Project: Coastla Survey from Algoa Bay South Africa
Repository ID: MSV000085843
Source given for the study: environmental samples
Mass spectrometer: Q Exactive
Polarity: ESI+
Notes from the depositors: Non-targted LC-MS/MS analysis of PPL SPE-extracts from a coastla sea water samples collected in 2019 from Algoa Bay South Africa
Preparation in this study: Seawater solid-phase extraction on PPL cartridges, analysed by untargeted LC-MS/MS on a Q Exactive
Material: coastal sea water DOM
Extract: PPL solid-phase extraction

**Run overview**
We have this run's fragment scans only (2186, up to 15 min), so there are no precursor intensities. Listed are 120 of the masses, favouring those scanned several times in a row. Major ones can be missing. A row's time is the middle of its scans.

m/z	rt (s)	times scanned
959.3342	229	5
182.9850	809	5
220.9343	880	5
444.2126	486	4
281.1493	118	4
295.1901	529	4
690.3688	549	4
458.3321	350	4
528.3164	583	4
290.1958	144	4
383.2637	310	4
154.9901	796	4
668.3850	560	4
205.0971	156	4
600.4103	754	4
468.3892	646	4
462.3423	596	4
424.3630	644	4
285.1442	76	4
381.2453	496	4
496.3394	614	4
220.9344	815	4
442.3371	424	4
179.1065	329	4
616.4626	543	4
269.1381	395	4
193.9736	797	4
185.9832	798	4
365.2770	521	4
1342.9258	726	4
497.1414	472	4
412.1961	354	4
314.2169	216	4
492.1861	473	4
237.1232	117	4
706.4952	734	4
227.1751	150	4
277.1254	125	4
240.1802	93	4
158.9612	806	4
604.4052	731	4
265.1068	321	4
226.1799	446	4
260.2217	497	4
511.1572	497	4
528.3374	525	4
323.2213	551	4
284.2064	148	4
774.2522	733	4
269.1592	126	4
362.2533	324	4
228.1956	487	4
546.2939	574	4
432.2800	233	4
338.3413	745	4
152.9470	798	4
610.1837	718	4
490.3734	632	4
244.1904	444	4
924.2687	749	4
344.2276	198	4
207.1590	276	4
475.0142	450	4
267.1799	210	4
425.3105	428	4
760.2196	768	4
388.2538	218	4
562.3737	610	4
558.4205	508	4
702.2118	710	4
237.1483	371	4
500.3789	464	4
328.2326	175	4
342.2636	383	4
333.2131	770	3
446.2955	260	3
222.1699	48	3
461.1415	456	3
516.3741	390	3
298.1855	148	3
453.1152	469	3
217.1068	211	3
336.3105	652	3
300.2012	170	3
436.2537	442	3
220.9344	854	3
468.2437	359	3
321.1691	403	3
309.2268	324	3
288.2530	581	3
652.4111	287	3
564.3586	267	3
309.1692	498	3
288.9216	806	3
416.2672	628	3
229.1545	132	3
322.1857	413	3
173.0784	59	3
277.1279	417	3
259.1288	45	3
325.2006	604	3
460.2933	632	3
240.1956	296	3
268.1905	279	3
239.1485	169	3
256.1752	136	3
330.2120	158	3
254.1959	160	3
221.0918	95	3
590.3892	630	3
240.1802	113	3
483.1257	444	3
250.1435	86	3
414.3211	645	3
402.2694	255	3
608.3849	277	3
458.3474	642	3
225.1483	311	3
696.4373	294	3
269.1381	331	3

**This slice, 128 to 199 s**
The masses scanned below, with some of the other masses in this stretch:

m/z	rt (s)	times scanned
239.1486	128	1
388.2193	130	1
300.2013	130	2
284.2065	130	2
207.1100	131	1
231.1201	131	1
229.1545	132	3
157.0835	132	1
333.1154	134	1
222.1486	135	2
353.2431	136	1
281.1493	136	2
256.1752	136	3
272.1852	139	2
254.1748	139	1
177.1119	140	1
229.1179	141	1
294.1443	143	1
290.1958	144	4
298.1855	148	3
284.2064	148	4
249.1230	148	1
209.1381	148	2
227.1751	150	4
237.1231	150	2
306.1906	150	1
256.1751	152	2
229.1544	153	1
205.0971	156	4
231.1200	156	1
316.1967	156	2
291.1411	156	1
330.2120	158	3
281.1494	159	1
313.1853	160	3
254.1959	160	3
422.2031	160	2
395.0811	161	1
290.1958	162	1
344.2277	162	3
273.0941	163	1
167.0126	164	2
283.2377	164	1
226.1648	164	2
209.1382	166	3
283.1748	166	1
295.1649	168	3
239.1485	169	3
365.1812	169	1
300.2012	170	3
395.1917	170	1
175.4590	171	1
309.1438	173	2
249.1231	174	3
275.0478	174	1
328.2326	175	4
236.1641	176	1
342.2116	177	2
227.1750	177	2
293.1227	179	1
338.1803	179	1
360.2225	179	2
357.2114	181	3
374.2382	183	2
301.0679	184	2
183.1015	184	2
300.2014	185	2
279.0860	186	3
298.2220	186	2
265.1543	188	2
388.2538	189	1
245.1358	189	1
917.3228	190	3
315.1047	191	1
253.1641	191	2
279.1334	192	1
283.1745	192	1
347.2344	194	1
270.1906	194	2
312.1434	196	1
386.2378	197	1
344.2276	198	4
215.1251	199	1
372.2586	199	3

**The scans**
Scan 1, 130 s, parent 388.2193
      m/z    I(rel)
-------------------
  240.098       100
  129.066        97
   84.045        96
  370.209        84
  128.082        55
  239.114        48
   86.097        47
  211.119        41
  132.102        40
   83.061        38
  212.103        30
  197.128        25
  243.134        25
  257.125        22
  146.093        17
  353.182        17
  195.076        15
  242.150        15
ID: Ion C16H30N5O6+, likely [M+H]+ of C16H29N5O6; structure open.
Fragment ions: m/z 370.209 C16H28N5O5+ loss of H2O; m/z 353.182 C16H25N4O5+ loss of H2O + NH3; m/z 257.125 C10H17N4O4+; m/z 243.134 C11H19N2O4+; m/z 242.150 C11H20N3O3+; m/z 240.098 C10H14N3O4+; m/z 239.114 C10H15N4O3+; m/z 212.103 C9H14N3O3+; m/z 211.119 C9H15N4O2+; m/z 197.128 C10H17N2O2+; m/z 195.076 C7H9N5O2+•; m/z 146.093 C5H12N3O2+; m/z 132.102 C6H14NO2+; m/z 129.066 C5H9N2O2+; m/z 128.082 C5H10N3O+; m/z 86.097 C5H12N+; m/z 84.045 C4H6NO+; m/z 83.061 C4H7N2+
Candidates for C16H29N5O6 [M+H]+, with the chance of each: 28% Gln-Gln-Leu, CC(C)CC(NC(=O)C(CCC(N)=O)NC(=O)C(N)CCC(N)=O)C(=O)O; 15% Gln-Gln-Ile, CCC(C)C(NC(=O)C(CCC(N)=O)NC(=O)C(N)CCC(N)=O)C(=O)O; 57% not listed

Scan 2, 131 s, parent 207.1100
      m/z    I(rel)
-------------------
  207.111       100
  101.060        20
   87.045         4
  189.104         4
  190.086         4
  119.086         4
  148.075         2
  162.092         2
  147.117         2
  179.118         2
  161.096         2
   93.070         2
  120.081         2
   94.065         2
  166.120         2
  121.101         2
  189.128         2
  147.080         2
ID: Ion C9H16N2NaO2+, likely [M+Na]+ of C9H16N2O2; structure open. Another ion of the same compound would help confirm this.
Fragment ions: m/z 207.111 C9H16N2NaO2+ precursor; m/z 148.075 C9H10NO+; m/z 121.101 C9H13+ loss of H3N2NaO2; m/z 120.081 C8H10N+; m/z 119.086 C9H11+; m/z 101.060 C5H9O2+; m/z 94.065 C6H8N+; m/z 93.070 C7H9+; m/z 87.045 C4H7O2+

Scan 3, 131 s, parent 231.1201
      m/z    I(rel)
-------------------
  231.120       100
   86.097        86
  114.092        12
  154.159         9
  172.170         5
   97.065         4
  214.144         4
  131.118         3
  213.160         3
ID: By mass alone: 114.092 C6H12NO+.

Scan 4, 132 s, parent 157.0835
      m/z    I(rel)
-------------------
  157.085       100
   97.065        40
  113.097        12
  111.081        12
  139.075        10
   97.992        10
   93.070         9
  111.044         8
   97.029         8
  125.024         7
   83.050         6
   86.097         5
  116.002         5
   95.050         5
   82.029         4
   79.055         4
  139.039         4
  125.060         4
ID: By mass alone: 111.044 C6H7O2+, 97.029 C5H5O2+, 82.029 C4H4NO+.

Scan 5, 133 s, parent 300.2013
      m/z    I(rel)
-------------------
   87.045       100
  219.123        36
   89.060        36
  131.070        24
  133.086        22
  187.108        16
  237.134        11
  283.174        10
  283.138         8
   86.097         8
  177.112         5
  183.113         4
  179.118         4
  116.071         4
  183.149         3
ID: [M+NH4]+ of C12H26O7, probably Hexaethylene glycol, OCCOCCOCCOCCOCCOCCO. Likely class: Organooxygen compounds.
Fragment ions: m/z 237.134 C10H21O6+ from *OCCOCCOCCOCCOCCO; m/z 219.123 C10H19O5+; m/z 133.086 C6H13O3+ from *CCOCCOCCO; m/z 131.070 C6H11O3+; m/z 89.060 C4H9O2+ from *CCOCCO; m/z 87.045 C4H7O2+
Candidates for C12H26O7 [M+NH4]+, with the chance of each: 78% Hexaethylene glycol, OCCOCCOCCOCCOCCOCCO; 22% not listed

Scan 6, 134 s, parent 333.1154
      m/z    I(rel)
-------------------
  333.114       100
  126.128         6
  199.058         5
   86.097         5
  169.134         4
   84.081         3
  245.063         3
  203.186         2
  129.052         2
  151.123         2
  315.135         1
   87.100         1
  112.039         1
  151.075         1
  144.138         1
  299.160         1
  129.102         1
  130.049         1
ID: By mass alone: 169.134 C9H17N2O+, 129.102 C6H13N2O+, 126.128 C8H16N+, 112.039 C5H6NO2+, 86.097 C5H12N+, 84.081 C5H10N+. Possible markers: 86.097 (leucine or isoleucine immonium), 84.081 (lysine or pipecolate immonium).

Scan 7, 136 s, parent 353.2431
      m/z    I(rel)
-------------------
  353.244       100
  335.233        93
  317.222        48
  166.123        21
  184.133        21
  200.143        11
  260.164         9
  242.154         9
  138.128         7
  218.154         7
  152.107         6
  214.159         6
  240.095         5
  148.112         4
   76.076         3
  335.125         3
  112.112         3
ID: Ion C19H33N2O4+, likely [M+H]+ of C19H32N2O4; structure open.

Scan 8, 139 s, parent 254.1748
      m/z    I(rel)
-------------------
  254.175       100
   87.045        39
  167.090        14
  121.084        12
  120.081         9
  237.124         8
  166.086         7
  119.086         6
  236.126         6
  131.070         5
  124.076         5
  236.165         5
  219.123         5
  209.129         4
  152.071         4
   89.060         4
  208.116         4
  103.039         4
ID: Ion formula probably C14H24NO3+.
Fragment ions: m/z 254.175 C14H24NO3+ precursor; m/z 236.165 C14H22NO2+ loss of H2O; m/z 166.086 C9H12NO2+ loss of C5H12O; m/z 152.071 C8H10NO2+; m/z 131.070 C6H11O3+; m/z 124.076 C7H10NO+; m/z 120.081 C8H10N+; m/z 119.086 C9H11+; m/z 103.039 C4H7O3+; m/z 87.045 C4H7O2+

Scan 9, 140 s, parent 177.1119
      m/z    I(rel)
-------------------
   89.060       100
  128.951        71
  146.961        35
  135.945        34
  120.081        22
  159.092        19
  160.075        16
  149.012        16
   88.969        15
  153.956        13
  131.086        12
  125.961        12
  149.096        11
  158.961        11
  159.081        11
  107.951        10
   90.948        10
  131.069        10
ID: The ion at 89.060 would be the monomer if this is a proton-bound dimer. By mass alone: 120.081 C8H10N+, 89.060 C4H9O2+. Possible markers: 120.081 (phenylalanine immonium), 89.060 (polyethylene glycol unit).

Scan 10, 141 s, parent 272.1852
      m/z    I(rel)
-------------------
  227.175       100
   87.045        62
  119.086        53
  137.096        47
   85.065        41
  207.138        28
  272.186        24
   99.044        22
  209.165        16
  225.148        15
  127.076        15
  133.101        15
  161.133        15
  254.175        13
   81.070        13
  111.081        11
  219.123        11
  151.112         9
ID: Ion formula probably C14H26NO4+.
Fragment ions: m/z 272.186 C14H26NO4+ precursor; m/z 254.175 C14H24NO3+ loss of H2O; m/z 225.148 C13H21O3+ loss of CH5NO; m/z 207.138 C13H19O2+; m/z 161.133 C12H17+; m/z 151.112 C10H15O+; m/z 137.096 C9H13O+; m/z 133.101 C10H13+; m/z 127.076 C7H11O2+; m/z 119.086 C9H11+; m/z 111.081 C7H11O+; m/z 99.044 C5H7O2+; m/z 87.045 C4H7O2+; m/z 85.065 C5H9O+; m/z 81.070 C6H9+

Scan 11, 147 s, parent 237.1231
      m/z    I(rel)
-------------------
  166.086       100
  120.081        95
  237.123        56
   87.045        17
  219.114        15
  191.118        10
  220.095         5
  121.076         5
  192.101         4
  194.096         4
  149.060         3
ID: [M+H]+ of C12H16N2O3; a weak lead is Ala-phe, CC(N)C(=O)NC(Cc1ccccc1)C(=O)O or something close to it.
Fragment ions: m/z 237.123 C12H17N2O3+ precursor; m/z 219.114 C12H15N2O2+ loss of H2O; m/z 192.101 C11H14NO2+ loss of CH3NO; m/z 191.118 C11H15N2O+ loss of CH2O2; m/z 166.086 C9H12NO2+ loss of C3H5NO; m/z 121.076 C7H9N2+; m/z 120.081 C8H10N+; m/z 87.045 C4H7O2+

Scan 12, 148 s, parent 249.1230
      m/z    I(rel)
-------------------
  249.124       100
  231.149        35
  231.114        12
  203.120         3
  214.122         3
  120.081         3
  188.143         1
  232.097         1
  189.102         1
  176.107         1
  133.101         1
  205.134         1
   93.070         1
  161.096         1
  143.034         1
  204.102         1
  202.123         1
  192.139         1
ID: Composition C13H17N2O3+; not identified further.

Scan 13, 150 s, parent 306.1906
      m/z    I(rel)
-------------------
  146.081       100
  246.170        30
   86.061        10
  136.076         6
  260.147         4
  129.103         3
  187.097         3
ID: Ion formula probably C14H28NO6+. The call may need more than this one scan.
Fragment ions: m/z 246.170 C12H24NO4+ loss of C2H4O2

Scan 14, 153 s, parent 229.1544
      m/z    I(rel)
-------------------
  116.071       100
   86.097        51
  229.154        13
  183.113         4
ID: [M+H]+ of C11H20N2O3; a weak lead is H-Ile-Pro-OH, CCC(C)C(N)C(=O)N1CCCC1C(=O)O or something close to it. Likely class: Carboxylic acids and derivatives.
Fragment ions: m/z 229.154 C11H21N2O3+ precursor; m/z 183.113 C9H15N2O2+ loss of C2H6O; m/z 116.071 C5H10NO2+; m/z 86.097 C5H12N+
Candidates for C11H20N2O3 [M+H]+, with the chance of each: 18% H-Ile-Pro-OH, CCC(C)C(N)C(=O)N1CCCC1C(=O)O; 14% Leucylproline, CC(C)CC(N)C(=O)N1CCCC1C(=O)O; 68% not listed

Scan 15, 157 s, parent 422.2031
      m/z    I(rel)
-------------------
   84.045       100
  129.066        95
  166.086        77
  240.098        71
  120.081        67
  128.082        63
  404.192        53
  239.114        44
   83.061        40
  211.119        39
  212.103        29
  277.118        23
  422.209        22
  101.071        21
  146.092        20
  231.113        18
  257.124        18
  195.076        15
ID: Likely Gln-Gln-Phe, NC(=O)CCC(N)C(=O)NC(CCC(N)=O)C(=O)NC(Cc1ccccc1)C(=O)O or a close isomer (C19H27N5O6, [M+H]+).
Fragment ions: m/z 422.209 C19H28N5O6+ precursor; m/z 257.124 C10H17N4O4+; m/z 240.098 C10H14N3O4+; m/z 239.114 C10H15N4O3+; m/z 231.113 C13H15N2O2+; m/z 212.103 C9H14N3O3+; m/z 195.076 C9H11N2O3+; m/z 166.086 C9H12NO2+; m/z 146.092 C5H12N3O2+; m/z 129.066 C5H9N2O2+; m/z 128.082 C5H10N3O+; m/z 120.081 C8H10N+; m/z 101.071 C4H9N2O+; m/z 84.045 C4H6NO+; m/z 83.061 C4H7N2+

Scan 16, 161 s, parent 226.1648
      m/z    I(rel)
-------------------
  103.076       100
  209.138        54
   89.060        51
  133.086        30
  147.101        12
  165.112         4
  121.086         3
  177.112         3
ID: [M+NH4]+ of C9H20O5, probably COCCOCCOCCOCCO. Likely class: Organooxygen compounds.
Fragment ions: m/z 209.138 C9H21O5+ loss of NH3; m/z 165.112 C7H17O4+ loss of C2H7NO; m/z 147.101 C7H15O3+ from *CCOCCOCCOC; m/z 133.086 C6H13O3+; m/z 103.076 C5H11O2+ from *CCOCCOC; m/z 89.060 C4H9O2+
Candidates for C9H20O5 [M+NH4]+, with the chance of each: 81% COCCOCCOCCOCCO; 19% not listed

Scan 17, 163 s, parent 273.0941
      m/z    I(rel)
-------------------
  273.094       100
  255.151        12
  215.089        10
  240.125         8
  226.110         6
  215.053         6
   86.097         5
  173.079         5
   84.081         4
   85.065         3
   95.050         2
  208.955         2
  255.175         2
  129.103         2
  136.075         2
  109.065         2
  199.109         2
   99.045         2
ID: By mass alone: 109.065 C7H9O+, 99.045 C5H7O2+, 95.050 C6H7O+, 85.065 C5H9O+.

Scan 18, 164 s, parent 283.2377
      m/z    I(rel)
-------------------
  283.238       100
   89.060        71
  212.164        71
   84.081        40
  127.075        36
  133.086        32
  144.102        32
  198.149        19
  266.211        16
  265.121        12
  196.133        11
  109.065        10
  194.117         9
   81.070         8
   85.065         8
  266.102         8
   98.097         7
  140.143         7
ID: Ion formula probably C16H31N2O2+.
Fragment ions: m/z 283.238 C16H31N2O2+ precursor; m/z 212.164 C12H22NO2+ loss of C4H9N; m/z 198.149 C11H20NO2+ loss of C5H11N; m/z 196.133 C11H18NO2+ loss of C5H13N; m/z 144.102 C7H14NO2+; m/z 140.143 C9H18N+; m/z 127.075 C7H11O2+; m/z 109.065 C7H9O+; m/z 98.097 C6H12N+; m/z 85.065 C5H9O+; m/z 84.081 C5H10N+; m/z 81.070 C6H9+

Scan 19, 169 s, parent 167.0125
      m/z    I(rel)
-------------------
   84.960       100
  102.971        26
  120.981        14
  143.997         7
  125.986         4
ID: Likely inorganic or metal-containing ion.

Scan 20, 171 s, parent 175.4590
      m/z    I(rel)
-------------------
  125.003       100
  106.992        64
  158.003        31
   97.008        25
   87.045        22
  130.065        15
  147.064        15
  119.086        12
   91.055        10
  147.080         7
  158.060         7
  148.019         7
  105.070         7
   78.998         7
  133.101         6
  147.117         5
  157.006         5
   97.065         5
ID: Unassigned.

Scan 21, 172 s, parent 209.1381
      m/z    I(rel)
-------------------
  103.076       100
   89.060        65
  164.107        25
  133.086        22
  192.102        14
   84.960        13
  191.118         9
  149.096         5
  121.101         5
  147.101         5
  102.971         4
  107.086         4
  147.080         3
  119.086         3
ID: Elutes with scan 16, and together they fit one molecule, C9H20O5, as [M+NH4]+ there and [M+H]+ here. [M+H]+ of C9H20O5, probably COCCOCCOCCOCCO. Likely class: Organooxygen compounds.
Fragment ions: m/z 147.101 C7H15O3+ from *CCOCCOCCOC; m/z 133.086 C6H13O3+ loss of C3H8O2; m/z 103.076 C5H11O2+ from *CCOCCOC; m/z 89.060 C4H9O2+
Candidates for C9H20O5 [M+H]+, with the chance of each: 79% COCCOCCOCCOCCO; 21% not listed

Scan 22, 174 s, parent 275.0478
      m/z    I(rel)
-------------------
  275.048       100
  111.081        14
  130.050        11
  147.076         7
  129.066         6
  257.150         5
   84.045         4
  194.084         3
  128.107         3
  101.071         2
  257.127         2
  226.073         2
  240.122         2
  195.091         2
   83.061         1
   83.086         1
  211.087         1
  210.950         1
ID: Composition C13H11N2O3S+; not identified further.

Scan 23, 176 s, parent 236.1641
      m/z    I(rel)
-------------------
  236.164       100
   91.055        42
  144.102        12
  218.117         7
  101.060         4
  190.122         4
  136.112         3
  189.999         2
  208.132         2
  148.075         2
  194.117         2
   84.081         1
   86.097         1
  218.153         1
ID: Ion C14H22NO2+, likely [M+H]+ of C14H21NO2; structure open.
Fragment ions: m/z 236.164 C14H22NO2+ precursor; m/z 144.102 C7H14NO2+ loss of C7H8; m/z 136.112 C9H14N+; m/z 101.060 C5H9O2+; m/z 91.055 C7H7+
Candidates for C14H21NO2 [M+H]+, with the chance of each: 16% 5-(1-phenylpropan-2-ylamino)pentanoic acid, CC(Cc1ccccc1)NCCCCC(=O)O; 4% 3-methyl-2-(1-phenylpropan-2-ylamino)butanoic acid, CC(Cc1ccccc1)NC(C(=O)O)C(C)C; 80% not listed

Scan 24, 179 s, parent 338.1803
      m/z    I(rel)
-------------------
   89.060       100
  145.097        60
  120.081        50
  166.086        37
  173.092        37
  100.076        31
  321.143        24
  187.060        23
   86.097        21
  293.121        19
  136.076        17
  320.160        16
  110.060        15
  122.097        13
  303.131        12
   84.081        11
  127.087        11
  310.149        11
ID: Ion C14H28NO8+, likely [M+H]+ of C14H27NO8; structure open. Likely class: Carboxylic acids and derivatives. A better scan would help confirm this.
Fragment ions: m/z 310.149 C12H24NO8+ loss of C2H4; m/z 166.086 C9H12NO2+; m/z 136.076 C8H10NO+; m/z 122.097 C8H12N+; m/z 120.081 C8H10N+; m/z 110.060 C6H8NO+; m/z 100.076 C5H10NO+; m/z 89.060 C4H9O2+; m/z 86.097 C5H12N+; m/z 84.081 C5H10N+

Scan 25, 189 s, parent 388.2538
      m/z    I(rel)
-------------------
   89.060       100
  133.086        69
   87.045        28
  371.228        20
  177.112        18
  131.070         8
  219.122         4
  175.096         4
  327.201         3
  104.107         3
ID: [M+NH4]+ of C16H34O9, probably Octaethylene glycol, OCCOCCOCCOCCOCCOCCOCCOCCO. Likely class: Organooxygen compounds.
Fragment ions: m/z 371.228 C16H35O9+ loss of NH3; m/z 177.112 C8H17O4+ from *CCOCCOCCOCCO; m/z 133.086 C6H13O3+ from *CCOCCOCCO; m/z 131.070 C6H11O3+; m/z 89.060 C4H9O2+ from *CCOCCO; m/z 87.045 C4H7O2+
Candidates for C16H34O9 [M+NH4]+, with the chance of each: 73% Octaethylene glycol, OCCOCCOCCOCCOCCOCCOCCOCCO; 27% not listed

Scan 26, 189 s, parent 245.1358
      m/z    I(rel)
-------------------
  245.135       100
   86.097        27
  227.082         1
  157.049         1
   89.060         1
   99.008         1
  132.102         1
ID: Ion formula probably C8H17N6O3+. A better scan would help confirm this.
Fragment ions: m/z 245.135 C8H17N6O3+ precursor; m/z 86.097 C5H12N+
Candidates for C8H16N6O3 [M+H]+, with the chance of each: 25% COCNc1nc(NCO)nc(NCOC)n1; 11% COCN(COC)c1nc(N)nc(NCO)n1; 64% not listed

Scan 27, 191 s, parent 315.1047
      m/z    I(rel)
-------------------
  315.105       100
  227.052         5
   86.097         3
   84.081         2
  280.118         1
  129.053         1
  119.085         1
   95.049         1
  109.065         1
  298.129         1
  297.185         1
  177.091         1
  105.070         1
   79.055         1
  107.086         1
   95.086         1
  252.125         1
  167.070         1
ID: By mass alone: 119.085 C9H11+, 109.065 C7H9O+, 107.086 C8H11+, 105.070 C8H9+, 95.086 C7H11+, 95.049 C6H7O+, 86.097 C5H12N+, 84.081 C5H10N+, 79.055 C6H7+. Possible markers: 86.097 (leucine or isoleucine immonium), 84.081 (lysine or pipecolate immonium).

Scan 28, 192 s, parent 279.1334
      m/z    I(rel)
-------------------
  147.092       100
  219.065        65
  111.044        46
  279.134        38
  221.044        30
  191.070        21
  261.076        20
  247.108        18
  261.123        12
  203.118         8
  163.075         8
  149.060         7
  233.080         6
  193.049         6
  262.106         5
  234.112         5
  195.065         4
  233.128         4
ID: Tentatively alpha-ribazole, Cc1cc2ncn(C3OC(CO)C(O)C3O)c2cc1C (C14H18N2O4, [M+H]+).
Fragment ions: m/z 279.134 C14H19N2O4+ precursor; m/z 261.123 C14H17N2O3+ loss of H2O; m/z 247.108 C13H15N2O3+ loss of CH4O; m/z 234.112 C13H16NO3+ loss of CH3NO; m/z 219.065 C12H11O4+ loss of C2H8N2; m/z 203.118 C12H15N2O+ loss of C2H4O3; m/z 195.065 C10H11O4+ loss of C4H8N2; m/z 193.049 C10H9O4+ loss of C4H10N2; m/z 191.070 C11H11O3+ loss of C3H8N2O; m/z 163.075 C10H11O2+; m/z 149.060 C9H9O2+; m/z 147.092 C9H11N2+; m/z 111.044 C6H7O2+
Candidates for C14H18N2O4 [M+H]+, with the chance of each: 66% alpha-ribazole, Cc1cc2ncn(C3OC(CO)C(O)C3O)c2cc1C; 34% not listed

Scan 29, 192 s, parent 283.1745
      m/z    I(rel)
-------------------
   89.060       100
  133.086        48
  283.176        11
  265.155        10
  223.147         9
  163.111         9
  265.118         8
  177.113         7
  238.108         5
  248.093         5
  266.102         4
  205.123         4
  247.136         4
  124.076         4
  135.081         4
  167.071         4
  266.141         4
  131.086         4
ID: [M+H]+ of C12H26O7, probably Hexaethylene glycol, OCCOCCOCCOCCOCCOCCO. Likely class: Organooxygen compounds.
Fragment ions: m/z 283.176 C12H27O7+ precursor; m/z 177.113 C8H17O4+ from *CCOCCOCCOCCO; m/z 163.111 C11H15O+; m/z 133.086 C6H13O3+ from *CCOCCOCCO; m/z 89.060 C4H9O2+ from *CCOCCO
Candidates for C12H26O7 [M+H]+, with the chance of each: 78% Hexaethylene glycol, OCCOCCOCCOCCOCCOCCO; 22% not listed

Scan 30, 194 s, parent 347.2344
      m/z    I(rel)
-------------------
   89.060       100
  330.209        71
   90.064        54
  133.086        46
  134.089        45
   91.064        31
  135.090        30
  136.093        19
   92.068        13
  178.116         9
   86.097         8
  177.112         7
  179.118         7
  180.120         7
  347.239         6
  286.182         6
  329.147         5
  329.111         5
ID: Losses from the precursor: NH3 to 330.209. By mass alone: 133.086 C6H13O3+, 89.060 C4H9O2+, 86.097 C5H12N+. Possible markers: 133.086 (polyethylene glycol unit), 89.060 (polyethylene glycol unit).

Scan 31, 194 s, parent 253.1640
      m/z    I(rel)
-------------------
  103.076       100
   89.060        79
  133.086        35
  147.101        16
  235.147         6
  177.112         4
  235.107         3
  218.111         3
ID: [M+H]+ of C11H24O6; a weak lead is 2,5,8,11,14-Pentaoxahexadecan-16-ol, COCCOCCOCCOCCOCCO or something close to it. Likely class: Organooxygen compounds.
Fragment ions: m/z 147.101 C7H15O3+; m/z 133.086 C6H13O3+; m/z 103.076 C5H11O2+; m/z 89.060 C4H9O2+
Candidates for C11H24O6 [M+H]+, with the chance of each: 21% 2,5,8,11,14-Pentaoxahexadecan-16-ol, COCCOCCOCCOCCOCCO; 79% not listed

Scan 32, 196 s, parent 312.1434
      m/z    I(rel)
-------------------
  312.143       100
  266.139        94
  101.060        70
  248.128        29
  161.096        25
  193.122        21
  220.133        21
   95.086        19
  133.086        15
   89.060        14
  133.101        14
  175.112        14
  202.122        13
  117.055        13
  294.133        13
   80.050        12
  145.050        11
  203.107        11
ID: [M+H]+ of C15H21NO6; a weak lead is Domoic acid, CC(=CC=CC(C)C(=O)O)C1CNC(C(=O)O)C1CC(=O)O or something close to it.
Fragment ions: m/z 312.143 C15H22NO6+ precursor; m/z 294.133 C15H20NO5+ loss of H2O; m/z 266.139 C14H20NO4+ loss of CH2O2; m/z 248.128 C14H18NO3+ loss of CH2O2 + H2O; m/z 220.133 C13H18NO2+ loss of C2H4O4; m/z 203.107 C13H15O2+; m/z 202.122 C13H16NO+; m/z 193.122 C12H17O2+; m/z 175.112 C12H15O+; m/z 161.096 C11H13O+; m/z 145.050 C6H9O4+; m/z 133.101 C10H13+; m/z 133.086 C6H13O3+; m/z 117.055 C5H9O3+; m/z 101.060 C5H9O2+; m/z 95.086 C7H11+; m/z 89.060 C4H9O2+; m/z 80.050 C5H6N+
Candidates for C15H21NO6 [M+H]+, with the chance of each: 10% Domoic acid, CC(=CC=CC(C)C(=O)O)C1CNC(C(=O)O)C1CC(=O)O; 90% not listed

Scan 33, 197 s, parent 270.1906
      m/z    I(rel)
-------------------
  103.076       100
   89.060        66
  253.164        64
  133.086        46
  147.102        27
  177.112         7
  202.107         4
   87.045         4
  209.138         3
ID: Elutes with scan 31, and the two masses fit one molecule, C11H24O6, as [M+H]+ there and [M+NH4]+ here. 2,5,8,11,14-Pentaoxahexadecan-16-ol, COCCOCCOCCOCCOCCO; C11H24O6, [M+NH4]+. No standard was run. Likely class: Organooxygen compounds.
Fragment ions: m/z 253.164 C11H25O6+ loss of NH3; m/z 177.112 C8H17O4+; m/z 147.102 C7H15O3+ from *CCOCCOCCOC; m/z 133.086 C6H13O3+; m/z 103.076 C5H11O2+ from *CCOCCOC; m/z 89.060 C4H9O2+
Candidates for C11H24O6 [M+NH4]+, with the chance of each: 95% 2,5,8,11,14-Pentaoxahexadecan-16-ol, COCCOCCOCCOCCOCCO; 5% not listed

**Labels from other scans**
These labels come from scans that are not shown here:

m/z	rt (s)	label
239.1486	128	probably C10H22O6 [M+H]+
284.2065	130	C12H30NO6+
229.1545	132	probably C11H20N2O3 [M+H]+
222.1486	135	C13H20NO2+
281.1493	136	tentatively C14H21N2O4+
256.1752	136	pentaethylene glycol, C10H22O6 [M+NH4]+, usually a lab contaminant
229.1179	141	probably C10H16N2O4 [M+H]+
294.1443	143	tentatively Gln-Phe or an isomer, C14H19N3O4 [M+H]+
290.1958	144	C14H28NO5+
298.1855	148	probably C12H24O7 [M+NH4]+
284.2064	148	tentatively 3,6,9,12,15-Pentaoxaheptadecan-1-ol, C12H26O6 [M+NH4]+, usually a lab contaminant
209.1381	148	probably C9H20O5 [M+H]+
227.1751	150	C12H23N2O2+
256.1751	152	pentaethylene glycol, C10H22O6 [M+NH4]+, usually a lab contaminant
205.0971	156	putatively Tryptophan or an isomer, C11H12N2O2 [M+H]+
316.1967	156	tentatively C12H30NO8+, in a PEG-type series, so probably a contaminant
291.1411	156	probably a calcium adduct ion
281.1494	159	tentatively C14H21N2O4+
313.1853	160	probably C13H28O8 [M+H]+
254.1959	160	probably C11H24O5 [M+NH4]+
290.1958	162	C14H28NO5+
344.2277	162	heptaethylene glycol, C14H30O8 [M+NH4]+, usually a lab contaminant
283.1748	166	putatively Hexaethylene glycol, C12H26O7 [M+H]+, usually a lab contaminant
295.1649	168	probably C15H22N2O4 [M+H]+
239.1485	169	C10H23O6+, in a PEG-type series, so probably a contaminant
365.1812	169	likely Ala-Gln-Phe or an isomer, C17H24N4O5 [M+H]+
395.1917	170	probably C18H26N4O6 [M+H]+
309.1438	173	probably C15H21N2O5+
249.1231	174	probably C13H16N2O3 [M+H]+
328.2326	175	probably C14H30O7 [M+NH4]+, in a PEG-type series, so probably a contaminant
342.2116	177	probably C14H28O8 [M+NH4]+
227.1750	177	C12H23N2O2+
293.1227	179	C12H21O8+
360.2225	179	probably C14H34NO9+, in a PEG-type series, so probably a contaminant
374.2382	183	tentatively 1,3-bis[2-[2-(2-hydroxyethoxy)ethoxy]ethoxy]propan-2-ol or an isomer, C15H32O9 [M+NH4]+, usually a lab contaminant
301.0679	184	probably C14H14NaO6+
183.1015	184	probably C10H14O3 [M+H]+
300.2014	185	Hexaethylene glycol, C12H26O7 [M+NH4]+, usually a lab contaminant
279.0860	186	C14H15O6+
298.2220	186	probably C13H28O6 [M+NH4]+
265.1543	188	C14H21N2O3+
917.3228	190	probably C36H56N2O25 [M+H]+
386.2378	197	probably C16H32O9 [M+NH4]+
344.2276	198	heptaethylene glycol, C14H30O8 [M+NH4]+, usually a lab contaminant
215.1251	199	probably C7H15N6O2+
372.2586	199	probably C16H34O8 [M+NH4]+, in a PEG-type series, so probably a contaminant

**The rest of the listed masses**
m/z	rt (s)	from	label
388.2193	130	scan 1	probably C16H29N5O6 [M+H]+
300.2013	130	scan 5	likely Hexaethylene glycol, C12H26O7 [M+NH4]+, usually a lab contaminant
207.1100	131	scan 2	probably C9H16N2O2 [M+Na]+
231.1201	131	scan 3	unknown
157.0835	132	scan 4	unknown
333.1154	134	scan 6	unknown
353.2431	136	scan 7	probably C19H32N2O4 [M+H]+
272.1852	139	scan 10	tentatively C14H26NO4+
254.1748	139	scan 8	tentatively C14H24NO3+
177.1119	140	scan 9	unknown
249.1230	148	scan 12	probably C13H17N2O3+
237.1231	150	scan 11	tentatively Ala-phe or an isomer, C12H16N2O3 [M+H]+
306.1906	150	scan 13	tentatively C14H28NO6+
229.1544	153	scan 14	tentatively H-Ile-Pro-OH or an isomer, C11H20N2O3 [M+H]+
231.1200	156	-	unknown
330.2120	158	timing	probably [M+NH4]+ of the molecule that gives 313.1853 (C13H28O8)
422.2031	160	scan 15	likely Gln-Gln-Phe or an isomer, C19H27N5O6 [M+H]+
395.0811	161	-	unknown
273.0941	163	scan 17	unknown
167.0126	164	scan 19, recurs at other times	probably an inorganic or metal-containing ion (perhaps background, or a peak's tail)
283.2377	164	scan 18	tentatively C16H31N2O2+
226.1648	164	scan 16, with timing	probably [M+NH4]+ of the molecule that gives 209.1382 (likely COCCOCCOCCOCCO), usually a lab contaminant
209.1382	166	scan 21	likely COCCOCCOCCOCCO, C9H20O5 [M+H]+, usually a lab contaminant
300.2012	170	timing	probably [M+NH4]+ of the molecule that gives 283.1748 (putatively Hexaethylene glycol), usually a lab contaminant
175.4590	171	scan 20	unknown
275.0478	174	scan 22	probably C13H11N2O3S+
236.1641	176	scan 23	probably C14H21NO2 [M+H]+
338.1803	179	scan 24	probably C14H27NO8 [M+H]+
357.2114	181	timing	probably [M+H]+ of the molecule that gives 374.2382 (C15H32O9), usually a lab contaminant
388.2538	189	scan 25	likely Octaethylene glycol, C16H34O9 [M+NH4]+, usually a lab contaminant
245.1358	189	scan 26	tentatively C8H17N6O3+
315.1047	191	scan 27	unknown
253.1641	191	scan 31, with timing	probably [M+H]+ of the molecule that gives 270.1906 (2,5,8,11,14-Pentaoxahexadecan-16-ol), usually a lab contaminant
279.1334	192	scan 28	tentatively alpha-ribazole, C14H18N2O4 [M+H]+
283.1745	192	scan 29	likely Hexaethylene glycol, C12H26O7 [M+H]+, usually a lab contaminant
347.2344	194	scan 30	unknown
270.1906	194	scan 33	2,5,8,11,14-Pentaoxahexadecan-16-ol, C11H24O6 [M+NH4]+, usually a lab contaminant
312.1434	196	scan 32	tentatively Domoic acid or an isomer, C15H21NO6 [M+H]+

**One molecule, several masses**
- At 160 s, 2 masses probably come from one molecule, C13H28O8: 313.1853 [M+H]+ and 330.2120 [M+NH4]+.
- At 166 s, 2 masses probably come from one molecule, likely COCCOCCOCCOCCO (C9H20O5), usually a lab contaminant: 209.1382 [M+H]+ and 226.1648 [M+NH4]+.
- At 166 s, 2 masses probably come from one molecule, putatively Hexaethylene glycol (C12H26O7), usually a lab contaminant: 283.1748 [M+H]+ and 300.2012 [M+NH4]+.
- At 183 s, 2 masses probably come from one molecule, tentatively 1,3-bis[2-[2-(2-hydroxyethoxy)ethoxy]ethoxy]propan-2-ol or an isomer (C15H32O9), usually a lab contaminant: 374.2382 [M+NH4]+ and 357.2114 [M+H]+.
- At 194 s, 2 masses probably come from one molecule, 2,5,8,11,14-Pentaoxahexadecan-16-ol (C11H24O6), usually a lab contaminant: 270.1906 [M+NH4]+ and 253.1641 [M+H]+.